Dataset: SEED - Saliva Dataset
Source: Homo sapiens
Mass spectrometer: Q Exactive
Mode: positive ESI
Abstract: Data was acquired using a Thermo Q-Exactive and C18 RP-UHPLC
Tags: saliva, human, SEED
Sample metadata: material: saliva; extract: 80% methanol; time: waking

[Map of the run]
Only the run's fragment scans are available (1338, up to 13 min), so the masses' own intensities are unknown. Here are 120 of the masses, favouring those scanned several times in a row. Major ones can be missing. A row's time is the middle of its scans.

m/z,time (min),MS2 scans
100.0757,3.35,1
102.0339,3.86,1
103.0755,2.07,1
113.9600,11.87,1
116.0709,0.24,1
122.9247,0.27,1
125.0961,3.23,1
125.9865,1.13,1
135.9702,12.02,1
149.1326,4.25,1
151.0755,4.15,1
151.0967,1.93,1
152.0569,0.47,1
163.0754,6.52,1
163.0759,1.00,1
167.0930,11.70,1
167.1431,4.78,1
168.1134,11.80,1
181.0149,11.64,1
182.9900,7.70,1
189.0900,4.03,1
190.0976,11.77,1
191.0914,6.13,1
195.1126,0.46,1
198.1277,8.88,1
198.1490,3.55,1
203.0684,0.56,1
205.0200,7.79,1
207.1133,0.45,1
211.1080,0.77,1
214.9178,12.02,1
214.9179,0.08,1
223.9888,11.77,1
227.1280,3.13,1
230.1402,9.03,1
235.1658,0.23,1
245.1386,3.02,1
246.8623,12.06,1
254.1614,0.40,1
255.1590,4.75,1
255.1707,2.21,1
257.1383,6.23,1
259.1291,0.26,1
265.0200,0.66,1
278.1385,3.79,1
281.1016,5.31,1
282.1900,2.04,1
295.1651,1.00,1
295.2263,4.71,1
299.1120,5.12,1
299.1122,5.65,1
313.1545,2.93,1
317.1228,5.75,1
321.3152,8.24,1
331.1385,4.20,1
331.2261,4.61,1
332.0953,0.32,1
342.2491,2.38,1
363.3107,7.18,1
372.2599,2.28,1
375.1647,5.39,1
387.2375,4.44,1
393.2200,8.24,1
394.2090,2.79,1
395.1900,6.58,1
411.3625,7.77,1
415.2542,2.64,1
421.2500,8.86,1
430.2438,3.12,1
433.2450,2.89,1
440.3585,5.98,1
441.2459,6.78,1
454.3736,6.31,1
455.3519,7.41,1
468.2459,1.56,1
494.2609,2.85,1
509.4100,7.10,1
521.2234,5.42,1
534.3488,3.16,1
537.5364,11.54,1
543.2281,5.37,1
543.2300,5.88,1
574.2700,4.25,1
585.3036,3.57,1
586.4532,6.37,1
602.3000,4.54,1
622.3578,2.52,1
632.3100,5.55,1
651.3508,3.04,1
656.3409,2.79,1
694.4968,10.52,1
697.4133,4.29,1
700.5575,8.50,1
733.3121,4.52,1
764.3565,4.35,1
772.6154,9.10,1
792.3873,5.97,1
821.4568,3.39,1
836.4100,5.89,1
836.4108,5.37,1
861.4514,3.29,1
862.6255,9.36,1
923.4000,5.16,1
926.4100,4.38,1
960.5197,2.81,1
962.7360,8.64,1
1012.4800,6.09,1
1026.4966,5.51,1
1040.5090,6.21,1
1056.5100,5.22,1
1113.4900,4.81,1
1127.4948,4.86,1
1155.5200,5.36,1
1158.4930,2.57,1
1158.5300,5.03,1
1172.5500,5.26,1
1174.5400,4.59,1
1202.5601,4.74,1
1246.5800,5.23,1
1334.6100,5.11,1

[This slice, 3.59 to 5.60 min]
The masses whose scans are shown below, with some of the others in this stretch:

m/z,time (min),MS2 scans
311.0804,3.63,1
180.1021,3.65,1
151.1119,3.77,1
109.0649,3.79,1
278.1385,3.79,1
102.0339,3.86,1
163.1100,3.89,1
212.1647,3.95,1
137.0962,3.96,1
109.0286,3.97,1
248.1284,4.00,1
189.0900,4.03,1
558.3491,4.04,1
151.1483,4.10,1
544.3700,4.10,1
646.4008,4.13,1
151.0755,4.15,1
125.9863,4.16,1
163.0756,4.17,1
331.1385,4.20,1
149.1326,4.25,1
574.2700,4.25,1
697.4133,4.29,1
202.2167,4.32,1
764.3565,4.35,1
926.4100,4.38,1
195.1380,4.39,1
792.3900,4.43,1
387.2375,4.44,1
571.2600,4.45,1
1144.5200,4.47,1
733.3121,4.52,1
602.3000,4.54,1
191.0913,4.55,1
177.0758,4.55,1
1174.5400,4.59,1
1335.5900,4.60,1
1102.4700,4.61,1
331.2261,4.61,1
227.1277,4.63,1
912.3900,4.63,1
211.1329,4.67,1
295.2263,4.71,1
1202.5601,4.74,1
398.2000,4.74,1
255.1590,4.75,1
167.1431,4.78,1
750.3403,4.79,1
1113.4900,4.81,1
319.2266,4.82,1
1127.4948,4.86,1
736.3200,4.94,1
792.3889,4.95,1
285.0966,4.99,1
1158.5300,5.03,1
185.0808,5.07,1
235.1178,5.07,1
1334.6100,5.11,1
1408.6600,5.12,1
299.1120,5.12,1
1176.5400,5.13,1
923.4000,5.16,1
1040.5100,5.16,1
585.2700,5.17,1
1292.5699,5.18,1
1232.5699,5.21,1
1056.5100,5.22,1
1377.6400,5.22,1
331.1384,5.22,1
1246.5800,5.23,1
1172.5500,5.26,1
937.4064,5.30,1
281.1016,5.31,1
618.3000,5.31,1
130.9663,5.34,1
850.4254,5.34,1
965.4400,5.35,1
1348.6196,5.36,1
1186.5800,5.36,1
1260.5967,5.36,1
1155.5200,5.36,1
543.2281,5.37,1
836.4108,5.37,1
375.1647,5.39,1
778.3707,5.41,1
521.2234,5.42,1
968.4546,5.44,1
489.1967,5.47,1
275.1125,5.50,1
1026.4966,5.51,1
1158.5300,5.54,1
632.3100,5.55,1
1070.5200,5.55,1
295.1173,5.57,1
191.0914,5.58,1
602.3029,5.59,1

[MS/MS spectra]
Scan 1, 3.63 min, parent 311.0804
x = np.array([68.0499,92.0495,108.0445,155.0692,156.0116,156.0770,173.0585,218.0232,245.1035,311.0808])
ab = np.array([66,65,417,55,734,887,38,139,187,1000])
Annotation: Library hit: Sulfadimethoxine; C12H14N4O4S; [M+H]+; COc1cc(NS(=O)(=O)c2ccc(N)cc2)nc(OC)n1. Alternative with the same formula: Sulfadoxine (COc1ncnc(NS(=O)(=O)c2ccc(N)cc2)c1OC).
Assigned peaks: 92.0495 C6H6N+ | 108.0445 C6H6NO+ | 156.0116 C6H6NO2S+ | 156.0770 C6H10N3O2+ | 218.0232 C6H8N3O4S+ | 245.1035 C12H13N4O2+ | 311.0808 C12H15N4O4S+ (precursor)

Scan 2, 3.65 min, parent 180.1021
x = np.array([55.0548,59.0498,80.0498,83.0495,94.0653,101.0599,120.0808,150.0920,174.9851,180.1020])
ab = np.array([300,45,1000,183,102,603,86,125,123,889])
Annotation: The ion is C10H14NO2+. Estimated probability 1.00.
Ranked candidates for C10H14NO2 [M]+: carboxybutylpyridinium, O=C(O)CCCC[n+]1ccccc1 (29%) | something else (71%)
Assigned peaks: 55.0548 C4H7+ | 59.0498 C3H7O+ | 80.0498 C5H6N+ | 83.0495 C5H7O+ | 94.0653 C6H8N+ | 101.0599 C5H9O2+ | 120.0808 C8H10N+ | 150.0920 C9H12NO+ | 180.1020 C10H14NO2+ (precursor)

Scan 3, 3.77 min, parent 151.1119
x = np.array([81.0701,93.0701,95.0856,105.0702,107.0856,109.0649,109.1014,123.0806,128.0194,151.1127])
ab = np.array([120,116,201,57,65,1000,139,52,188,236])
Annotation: The ion is C10H15O+. Estimated probability 1.00. Class: Prenol lipids.
Ranked candidates: 2-Methyl-5-(prop-1-en-2-yl)cyclohex-3-enone, C=C(C)C1C=CC(C)C(=O)C1 as [M+H]+ (27%) | 4-hydroxy-2-methyl-4-propan-2-ylcyclohex-2-en-1-one, CC1=CC(O)(C(C)C)CCC1=O as [M+H-H2O]+ (8%) | 1s-(-)-Verbenone, CC1=CC(=O)C2CC1C2(C)C as [M+H]+ (6%) | something else (59%)
Assigned peaks: 81.0701 C6H9+ | 93.0701 C7H9+ | 95.0856 C7H11+ | 105.0702 C8H9+ | 107.0856 C8H11+ | 109.0649 C7H9O+ | 109.1014 C8H13+ | 123.0806 C8H11O+ | 151.1127 C10H15O+ (precursor)

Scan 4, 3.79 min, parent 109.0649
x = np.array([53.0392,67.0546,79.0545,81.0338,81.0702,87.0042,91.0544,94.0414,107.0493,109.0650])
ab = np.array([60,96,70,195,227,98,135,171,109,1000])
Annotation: The ion is C7H9O+. Estimated probability 1.00.
Assigned peaks: 53.0392 C4H5+ | 67.0546 C5H7+ | 79.0545 C6H7+ | 81.0338 C5H5O+ | 81.0702 C6H9+ | 91.0544 C7H7+ | 94.0414 C6H6O+• | 109.0650 C7H9O+ (precursor)

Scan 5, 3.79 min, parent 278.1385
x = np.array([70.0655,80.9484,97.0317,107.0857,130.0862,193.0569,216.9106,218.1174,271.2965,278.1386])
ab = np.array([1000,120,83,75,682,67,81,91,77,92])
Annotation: Likely formula C15H19NO4 ([M+H]+, ion C15H20NO4+). Estimated probability 0.95. Class: Carboxylic acids and derivatives.
Ranked candidates for C15H19NO4 [M+H]+: COC(=O)C1CCCN1C(=O)C(O)Cc1ccccc1 (in silico) (21%) | something else (79%)
Assigned peaks: 70.0655 C4H8N+ | 107.0857 C8H11+ | 130.0862 C6H12NO2+ | 218.1174 C13H16NO2+ | 278.1386 C15H20NO4+ (precursor)

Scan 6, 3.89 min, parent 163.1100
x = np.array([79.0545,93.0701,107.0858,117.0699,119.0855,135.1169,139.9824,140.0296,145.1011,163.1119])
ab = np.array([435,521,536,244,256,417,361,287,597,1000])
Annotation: The ion is C11H15O+. Estimated probability 0.92.
Assigned peaks: 79.0545 C6H7+ | 93.0701 C7H9+ | 107.0858 C8H11+ | 117.0699 C9H9+ | 119.0855 C9H11+ | 135.1169 C10H15+ | 145.1011 C11H13+ | 163.1119 C11H15O+ (precursor)

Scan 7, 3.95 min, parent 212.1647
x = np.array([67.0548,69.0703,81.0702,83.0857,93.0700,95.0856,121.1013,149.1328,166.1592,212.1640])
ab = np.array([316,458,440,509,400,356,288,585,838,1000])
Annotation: The ion is C12H22NO2+. Estimated probability 1.00.
Assigned peaks: 67.0548 C5H7+ | 69.0703 C5H9+ | 81.0702 C6H9+ | 83.0857 C6H11+ | 93.0700 C7H9+ | 95.0856 C7H11+ | 121.1013 C9H13+ | 149.1328 C11H17+ | 166.1592 C11H20N+ | 212.1640 C12H22NO2+ (precursor)

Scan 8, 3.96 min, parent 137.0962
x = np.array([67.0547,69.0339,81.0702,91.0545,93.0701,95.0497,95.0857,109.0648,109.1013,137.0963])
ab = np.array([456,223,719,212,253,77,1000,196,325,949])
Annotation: The ion is C9H13O+. Estimated probability 1.00.
Assigned peaks: 67.0547 C5H7+ | 69.0339 C4H5O+ | 81.0702 C6H9+ | 91.0545 C7H7+ | 93.0701 C7H9+ | 95.0497 C6H7O+ | 95.0857 C7H11+ | 109.0648 C7H9O+ | 109.1013 C8H13+ | 137.0963 C9H13O+ (precursor)

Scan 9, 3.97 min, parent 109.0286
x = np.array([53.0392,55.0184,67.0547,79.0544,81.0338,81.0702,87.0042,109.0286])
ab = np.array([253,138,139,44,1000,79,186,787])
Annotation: The ion is C6H5O2+. Estimated probability 1.00.
Ranked candidates: 1,4-benzoquinone, O=C1C=CC(=O)C=C1 as [M+H]+ (27%) | 5-Hydroxymethyl-2-furancarboxaldehyde, O=Cc1ccc(CO)o1 as [M+H-H2O]+ (10%) | 1,2-Benzoquinone, O=C1C=CC=CC1=O as [M+H]+ (6%) | something else (57%)
Assigned peaks: 53.0392 C4H5+ | 55.0184 C3H3O+ | 81.0338 C5H5O+ | 109.0286 C6H5O2+ (precursor)

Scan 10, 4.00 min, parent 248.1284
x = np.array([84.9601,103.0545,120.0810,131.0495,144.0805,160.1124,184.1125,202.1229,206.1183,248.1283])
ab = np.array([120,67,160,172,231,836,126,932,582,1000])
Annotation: Likely formula C14H17NO3 ([M+H]+, ion C14H18NO3+). Estimated probability 0.98. Class: Carboxylic acids and derivatives.
Ranked candidates for C14H17NO3 [M+H]+: 2-(4-oxopent-2-en-2-ylamino)-3-phenylpropanoic acid, CC(=O)C=C(C)NC(Cc1ccccc1)C(=O)O (44%) | something else (56%)
Assigned peaks: 103.0545 C8H7+ | 120.0810 C8H10N+ | 131.0495 C9H7O+ | 144.0805 C10H10N+ | 160.1124 C11H14N+ | 184.1125 C13H14N+ | 202.1229 C13H16NO+ | 206.1183 C12H16NO2+ | 248.1283 C14H18NO3+ (precursor)

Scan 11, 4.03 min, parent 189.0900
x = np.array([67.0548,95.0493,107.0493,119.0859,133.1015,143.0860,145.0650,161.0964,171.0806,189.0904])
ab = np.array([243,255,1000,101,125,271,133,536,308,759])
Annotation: The ion is C12H13O2+. Estimated probability 1.00.
Assigned peaks: 67.0548 C5H7+ | 95.0493 C6H7O+ | 107.0493 C7H7O+ | 119.0859 C9H11+ | 133.1015 C10H13+ | 143.0860 C11H11+ | 145.0650 C10H9O+ | 161.0964 C11H13O+ | 171.0806 C12H11O+ | 189.0904 C12H13O2+ (precursor)

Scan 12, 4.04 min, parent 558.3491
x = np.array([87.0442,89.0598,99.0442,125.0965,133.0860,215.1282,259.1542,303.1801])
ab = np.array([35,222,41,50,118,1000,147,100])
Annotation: Likely formula C25H48O12 ([M+NH4]+, ion C25H52NO12+). Estimated probability 0.98.
Ranked candidates for C25H48O12 [M+NH4]+: O=C(O)CCCCCCCC(=O)OCCOCCOCCOCCOCCOCCOCCOCCO (in silico) (13%) | O=C(CCCCCCCC(=O)OCCOCCOCCOCCO)OCCOCCOCCOCCO (in silico) (9%) | something else (78%)
Assigned peaks: 89.0598 C4H9O2+ | 99.0442 C5H7O2+ | 125.0965 C8H13O+ | 133.0860 C6H13O3+ | 215.1282 C11H19O4+ | 259.1542 C13H23O5+ | 303.1801 C15H27O6+

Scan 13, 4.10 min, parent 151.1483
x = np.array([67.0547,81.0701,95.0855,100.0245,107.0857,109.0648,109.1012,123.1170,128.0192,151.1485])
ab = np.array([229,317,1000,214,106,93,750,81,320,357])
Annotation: The ion is C11H19+. Estimated probability 1.00.
Assigned peaks: 67.0547 C5H7+ | 81.0701 C6H9+ | 95.0855 C7H11+ | 107.0857 C8H11+ | 109.1012 C8H13+ | 123.1170 C9H15+ | 151.1485 C11H19+ (precursor)

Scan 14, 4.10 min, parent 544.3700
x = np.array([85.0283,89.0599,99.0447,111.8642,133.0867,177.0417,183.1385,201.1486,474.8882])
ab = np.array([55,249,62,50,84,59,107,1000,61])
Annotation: Likely formula C25H50O11 ([M+NH4]+, ion C25H54NO11+). Estimated probability 0.97.
Ranked candidates for C25H50O11 [M+NH4]+: O=C(CCCCCCCCO)OCCOCCOCCOCCOCCOCCOCCOCCO (in silico) (19%) | something else (81%)
Assigned peaks: 85.0283 C4H5O2+ | 89.0599 C4H9O2+ | 99.0447 C5H7O2+ | 133.0867 C6H13O3+ | 183.1385 C11H19O2+ | 201.1486 C11H21O3+

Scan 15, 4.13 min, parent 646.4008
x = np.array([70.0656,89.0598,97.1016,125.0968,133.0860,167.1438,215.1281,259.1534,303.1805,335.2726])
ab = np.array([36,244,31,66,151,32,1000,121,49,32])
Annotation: Likely formula C29H56O14 ([M+NH4]+, ion C29H60NO14+). Estimated probability 0.97.
Ranked candidates for C29H56O14 [M+NH4]+: O=C(O)CCCCCCCC(=O)OCCOCCOCCOCCOCCOCCOCCOCCOCCOCCO (in silico) (16%) | something else (84%)
Assigned peaks: 89.0598 C4H9O2+ | 125.0968 C8H13O+ | 133.0860 C6H13O3+ | 215.1281 C11H19O4+ | 259.1534 C13H23O5+ | 303.1805 C15H27O6+

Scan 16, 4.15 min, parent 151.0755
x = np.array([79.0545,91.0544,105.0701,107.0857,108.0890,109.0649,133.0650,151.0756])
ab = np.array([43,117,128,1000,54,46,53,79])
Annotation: Likely formula C9H10O2 ([M+H]+, ion C9H11O2+). Estimated probability 0.99. Class: Benzene and substituted derivatives.
Ranked candidates for C9H10O2 [M+H]+: 3,4-Dimethylbenzoic acid, Cc1ccc(C(=O)O)cc1C (23%) | Hydrocinnamic acid, O=C(O)CCc1ccccc1 (9%) | 3,5-dimethylbenzoic acid, Cc1cc(C)cc(C(=O)O)c1 (8%) | 2,3-dimethylbenzoic acid, Cc1cccc(C(=O)O)c1C (7%) | 2,4-dimethylbenzoic acid, Cc1ccc(C(=O)O)c(C)c1 (5%) | something else (48%)
Assigned peaks: 79.0545 C6H7+ | 91.0544 C7H7+ | 105.0701 C8H9+ | 107.0857 C8H11+ | 109.0649 C7H9O+ | 133.0650 C9H9O+ | 151.0756 C9H11O2+ (precursor)

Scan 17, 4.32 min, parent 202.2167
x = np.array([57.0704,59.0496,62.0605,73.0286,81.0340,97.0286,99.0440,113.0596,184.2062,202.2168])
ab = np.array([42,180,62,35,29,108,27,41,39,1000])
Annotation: The ion is C12H28NO+. Estimated probability 0.99.
Assigned peaks: 57.0704 C4H9+ | 59.0496 C3H7O+ | 62.0605 C2H8NO+ | 184.2062 C12H26N+ | 202.2168 C12H28NO+ (precursor)

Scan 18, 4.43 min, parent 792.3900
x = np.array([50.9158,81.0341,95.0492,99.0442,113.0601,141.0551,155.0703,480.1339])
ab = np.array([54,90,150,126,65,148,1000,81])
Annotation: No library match. Formula: undetermined. Small ions: 155.0703 C8H11O3+, 141.0551 C7H9O3+, 113.0601 C6H9O2+, 99.0442 C5H7O2+, 95.0492 C6H7O+, 81.0341 C5H5O+.

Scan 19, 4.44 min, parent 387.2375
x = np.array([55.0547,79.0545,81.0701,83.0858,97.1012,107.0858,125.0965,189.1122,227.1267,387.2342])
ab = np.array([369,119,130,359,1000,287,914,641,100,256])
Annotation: The ion is C20H35O7+. Estimated probability 1.00.
Assigned peaks: 55.0547 C4H7+ | 79.0545 C6H7+ | 81.0701 C6H9+ | 83.0858 C6H11+ | 97.1012 C7H13+ | 107.0858 C8H11+ | 125.0965 C8H13O+ | 189.1122 C9H17O4+ | 387.2342 C20H35O7+ (precursor)

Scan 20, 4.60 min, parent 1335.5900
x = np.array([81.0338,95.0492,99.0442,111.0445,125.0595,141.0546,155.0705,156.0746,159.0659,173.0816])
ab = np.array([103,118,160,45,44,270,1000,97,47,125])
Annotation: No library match. Formula: undetermined. Small ions: 155.0705 C8H11O3+, 141.0546 C7H9O3+, 99.0442 C5H7O2+, 95.0492 C6H7O+, 81.0338 C5H5O+.

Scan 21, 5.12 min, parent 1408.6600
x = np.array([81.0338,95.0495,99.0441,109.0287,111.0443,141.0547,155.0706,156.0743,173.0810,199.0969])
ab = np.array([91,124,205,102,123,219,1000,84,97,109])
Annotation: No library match. Formula: undetermined. Small ions: 155.0706 C8H11O3+, 141.0547 C7H9O3+, 111.0443 C6H7O2+, 109.0287 C6H5O2+, 99.0441 C5H7O2+, 95.0495 C6H7O+, 81.0338 C5H5O+.

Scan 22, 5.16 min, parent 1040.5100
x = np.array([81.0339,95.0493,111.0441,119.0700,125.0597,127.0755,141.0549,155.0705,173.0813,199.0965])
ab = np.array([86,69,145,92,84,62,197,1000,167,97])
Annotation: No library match. Formula: undetermined. Small ions: 155.0705 C8H11O3+, 141.0549 C7H9O3+, 127.0755 C7H11O2+, 125.0597 C7H9O2+, 119.0700 C5H11O3+, 111.0441 C6H7O2+, 95.0493 C6H7O+, 81.0339 C5H5O+.

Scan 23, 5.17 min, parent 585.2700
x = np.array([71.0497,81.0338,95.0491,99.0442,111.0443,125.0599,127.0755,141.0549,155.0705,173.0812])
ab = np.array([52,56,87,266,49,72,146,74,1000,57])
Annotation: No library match. Tentative formulas, best first: C32H41O10+ 0.88. Assuming C32H41O10+: peaks explained: 173.0812 C8H13O4+, 155.0705 C8H11O3+, 141.0549 C7H9O3+, 127.0755 C7H11O2+, 125.0599 C7H9O2+, 111.0443 C6H7O2+, 99.0442 C5H7O2+, 95.0491 C6H7O+, 81.0338 C5H5O+, 71.0497 C4H7O+.

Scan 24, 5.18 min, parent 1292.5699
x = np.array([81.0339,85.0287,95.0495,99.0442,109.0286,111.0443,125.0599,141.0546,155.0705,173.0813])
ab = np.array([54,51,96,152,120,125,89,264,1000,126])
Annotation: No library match. Formula: undetermined. Small ions: 173.0813 C8H13O4+, 155.0705 C8H11O3+, 141.0546 C7H9O3+, 125.0599 C7H9O2+, 111.0443 C6H7O2+, 109.0286 C6H5O2+, 99.0442 C5H7O2+, 95.0495 C6H7O+, 85.0287 C4H5O2+, 81.0339 C5H5O+.

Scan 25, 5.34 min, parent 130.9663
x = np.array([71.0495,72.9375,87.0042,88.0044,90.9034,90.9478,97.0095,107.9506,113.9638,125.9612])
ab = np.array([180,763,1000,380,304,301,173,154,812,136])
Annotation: Reads as iron adduct ion (FeC2H5NO2+). Estimated probability 0.97.

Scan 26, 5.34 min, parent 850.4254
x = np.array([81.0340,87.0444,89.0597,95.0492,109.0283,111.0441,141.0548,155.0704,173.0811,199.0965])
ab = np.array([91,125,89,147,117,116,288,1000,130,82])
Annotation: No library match. Formula: undetermined. Small ions: 155.0704 C8H11O3+, 141.0548 C7H9O3+, 111.0441 C6H7O2+, 109.0283 C6H5O2+, 95.0492 C6H7O+, 89.0597 C4H9O2+, 87.0444 C4H7O2+, 81.0340 C5H5O+.

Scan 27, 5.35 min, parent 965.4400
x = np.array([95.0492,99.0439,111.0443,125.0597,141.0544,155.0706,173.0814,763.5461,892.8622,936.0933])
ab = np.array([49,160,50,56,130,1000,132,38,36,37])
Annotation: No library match. Formula: undetermined. Small ions: 155.0706 C8H11O3+, 125.0597 C7H9O2+, 111.0443 C6H7O2+.

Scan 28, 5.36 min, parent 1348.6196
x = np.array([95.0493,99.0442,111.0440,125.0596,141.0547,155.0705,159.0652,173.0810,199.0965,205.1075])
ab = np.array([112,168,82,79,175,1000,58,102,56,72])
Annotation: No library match. Formula: undetermined. Small ions: 155.0705 C8H11O3+, 141.0547 C7H9O3+, 111.0440 C6H7O2+, 99.0442 C5H7O2+, 95.0493 C6H7O+.

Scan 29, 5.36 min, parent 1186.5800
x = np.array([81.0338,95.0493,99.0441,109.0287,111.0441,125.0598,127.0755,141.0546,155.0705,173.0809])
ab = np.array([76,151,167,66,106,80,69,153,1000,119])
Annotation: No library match. Formula: undetermined. Small ions: 155.0705 C8H11O3+, 127.0755 C7H11O2+, 125.0598 C7H9O2+, 111.0441 C6H7O2+, 109.0287 C6H5O2+, 99.0441 C5H7O2+, 95.0493 C6H7O+, 81.0338 C5H5O+.

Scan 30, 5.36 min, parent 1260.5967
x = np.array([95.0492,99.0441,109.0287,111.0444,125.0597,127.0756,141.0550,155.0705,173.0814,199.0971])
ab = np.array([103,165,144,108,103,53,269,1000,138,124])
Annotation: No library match. Formula: undetermined. Small ions: 155.0705 C8H11O3+, 141.0550 C7H9O3+, 127.0756 C7H11O2+, 125.0597 C7H9O2+, 111.0444 C6H7O2+, 109.0287 C6H5O2+, 99.0441 C5H7O2+, 95.0492 C6H7O+.

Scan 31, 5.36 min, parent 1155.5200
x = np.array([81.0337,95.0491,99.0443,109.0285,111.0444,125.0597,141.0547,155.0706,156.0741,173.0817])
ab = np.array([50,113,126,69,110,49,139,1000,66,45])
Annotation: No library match. Formula: undetermined. Small ions: 155.0706 C8H11O3+, 141.0547 C7H9O3+, 111.0444 C6H7O2+, 109.0285 C6H5O2+, 99.0443 C5H7O2+, 95.0491 C6H7O+, 81.0337 C5H5O+.

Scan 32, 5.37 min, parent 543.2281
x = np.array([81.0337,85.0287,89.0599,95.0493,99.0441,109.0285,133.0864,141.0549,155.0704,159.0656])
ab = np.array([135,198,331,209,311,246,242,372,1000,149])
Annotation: Tentative composition C22H39O15+. This ion alone may not settle the call. Estimated probability 0.75.
Assigned peaks: 81.0337 C5H5O+ | 85.0287 C4H5O2+ | 89.0599 C4H9O2+ | 95.0493 C6H7O+ | 99.0441 C5H7O2+ | 109.0285 C6H5O2+ | 133.0864 C6H13O3+ | 141.0549 C7H9O3+ | 155.0704 C8H11O3+ | 159.0656 C7H11O4+

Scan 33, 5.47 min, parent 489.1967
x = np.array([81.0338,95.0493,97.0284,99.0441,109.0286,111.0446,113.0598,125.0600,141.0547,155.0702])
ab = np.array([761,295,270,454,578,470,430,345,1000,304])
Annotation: Tentative composition C22H33O12+. Estimated probability 0.81.
Assigned peaks: 81.0338 C5H5O+ | 95.0493 C6H7O+ | 97.0284 C5H5O2+ | 99.0441 C5H7O2+ | 109.0286 C6H5O2+ | 111.0446 C6H7O2+ | 113.0598 C6H9O2+ | 125.0600 C7H9O2+ | 141.0547 C7H9O3+ | 155.0702 C8H11O3+

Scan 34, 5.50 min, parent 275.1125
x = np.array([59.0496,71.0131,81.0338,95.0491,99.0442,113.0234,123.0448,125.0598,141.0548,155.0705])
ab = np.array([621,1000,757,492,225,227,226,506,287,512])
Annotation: Tentative composition C12H19O7+. Estimated probability 0.63.
Assigned peaks: 59.0496 C3H7O+ | 71.0131 C3H3O2+ | 81.0338 C5H5O+ | 95.0491 C6H7O+ | 99.0442 C5H7O2+ | 113.0234 C5H5O3+ | 123.0448 C7H7O2+ | 125.0598 C7H9O2+ | 141.0548 C7H9O3+ | 155.0705 C8H11O3+

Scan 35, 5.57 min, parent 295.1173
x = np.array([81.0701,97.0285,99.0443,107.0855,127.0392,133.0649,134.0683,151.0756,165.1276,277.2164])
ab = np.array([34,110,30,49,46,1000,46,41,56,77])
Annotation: The ion is C15H19O6+. Estimated probability 1.00.
Assigned peaks: 97.0285 C5H5O2+ | 107.0855 C8H11+ | 127.0392 C6H7O3+ | 133.0649 C9H9O+ | 151.0756 C9H11O2+ | 165.1276 C11H17O+

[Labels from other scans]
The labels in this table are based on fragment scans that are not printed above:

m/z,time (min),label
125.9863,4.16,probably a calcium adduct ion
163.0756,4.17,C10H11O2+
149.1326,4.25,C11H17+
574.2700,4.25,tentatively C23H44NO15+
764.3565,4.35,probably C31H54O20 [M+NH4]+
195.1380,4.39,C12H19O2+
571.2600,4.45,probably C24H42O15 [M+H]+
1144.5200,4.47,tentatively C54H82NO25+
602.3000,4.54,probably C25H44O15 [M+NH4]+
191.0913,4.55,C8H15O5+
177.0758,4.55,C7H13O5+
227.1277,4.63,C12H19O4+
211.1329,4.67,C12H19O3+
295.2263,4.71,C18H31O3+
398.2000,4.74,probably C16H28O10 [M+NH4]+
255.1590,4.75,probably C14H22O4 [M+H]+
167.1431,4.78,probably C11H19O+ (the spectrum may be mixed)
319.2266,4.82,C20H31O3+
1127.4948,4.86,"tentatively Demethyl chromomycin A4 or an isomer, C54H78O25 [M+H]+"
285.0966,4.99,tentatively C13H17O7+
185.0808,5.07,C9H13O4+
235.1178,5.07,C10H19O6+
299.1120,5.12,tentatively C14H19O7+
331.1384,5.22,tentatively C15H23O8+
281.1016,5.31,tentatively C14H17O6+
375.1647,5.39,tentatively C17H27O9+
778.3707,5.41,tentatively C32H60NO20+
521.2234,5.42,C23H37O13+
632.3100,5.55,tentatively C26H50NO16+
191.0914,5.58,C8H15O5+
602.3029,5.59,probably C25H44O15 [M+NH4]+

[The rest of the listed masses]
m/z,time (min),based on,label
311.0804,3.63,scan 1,"putatively Sulfadimethoxine or an isomer, C12H14N4O4S [M+H]+, often an added standard"
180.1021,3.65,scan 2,C10H14NO2+
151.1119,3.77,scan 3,C10H15O+
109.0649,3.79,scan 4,C7H9O+
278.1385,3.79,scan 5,probably C15H19NO4 [M+H]+
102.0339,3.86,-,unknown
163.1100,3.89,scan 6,C11H15O+
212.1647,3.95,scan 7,C12H22NO2+
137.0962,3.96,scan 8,C9H13O+
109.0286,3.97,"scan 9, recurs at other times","C6H5O2+ (perhaps background, or a peak's tail)"
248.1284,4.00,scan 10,probably C14H17NO3 [M+H]+
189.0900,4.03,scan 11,C12H13O2+
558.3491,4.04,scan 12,probably C25H48O12 [M+NH4]+
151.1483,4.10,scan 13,C11H19+
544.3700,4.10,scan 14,probably C25H50O11 [M+NH4]+
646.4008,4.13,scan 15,probably C29H56O14 [M+NH4]+
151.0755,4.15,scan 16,probably C9H10O2 [M+H]+
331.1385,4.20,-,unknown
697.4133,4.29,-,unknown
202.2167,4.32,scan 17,C12H28NO+
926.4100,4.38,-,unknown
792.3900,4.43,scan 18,unknown
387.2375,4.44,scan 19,C20H35O7+
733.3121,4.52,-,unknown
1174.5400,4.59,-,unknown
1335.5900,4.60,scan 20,unknown
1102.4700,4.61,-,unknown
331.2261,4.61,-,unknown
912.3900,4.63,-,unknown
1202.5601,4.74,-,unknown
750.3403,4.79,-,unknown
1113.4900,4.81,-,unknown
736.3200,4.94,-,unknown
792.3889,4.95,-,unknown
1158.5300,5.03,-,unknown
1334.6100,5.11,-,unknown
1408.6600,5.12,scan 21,unknown
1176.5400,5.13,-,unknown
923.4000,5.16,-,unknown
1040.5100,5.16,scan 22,unknown
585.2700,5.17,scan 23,unknown
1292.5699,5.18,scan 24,unknown
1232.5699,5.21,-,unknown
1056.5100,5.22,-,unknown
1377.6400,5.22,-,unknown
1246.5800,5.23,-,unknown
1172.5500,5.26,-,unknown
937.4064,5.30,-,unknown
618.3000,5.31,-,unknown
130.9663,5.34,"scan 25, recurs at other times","probably an iron adduct ion (perhaps background, or a peak's tail)"
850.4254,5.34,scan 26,unknown
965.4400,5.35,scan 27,unknown
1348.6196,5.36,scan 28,unknown
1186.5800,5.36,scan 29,unknown
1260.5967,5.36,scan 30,unknown
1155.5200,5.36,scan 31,unknown
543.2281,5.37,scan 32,tentatively C22H39O15+
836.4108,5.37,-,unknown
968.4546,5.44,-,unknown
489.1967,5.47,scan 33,tentatively C22H33O12+
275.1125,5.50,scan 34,tentatively C12H19O7+
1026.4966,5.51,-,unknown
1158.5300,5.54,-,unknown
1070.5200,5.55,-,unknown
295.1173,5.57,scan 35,C15H19O6+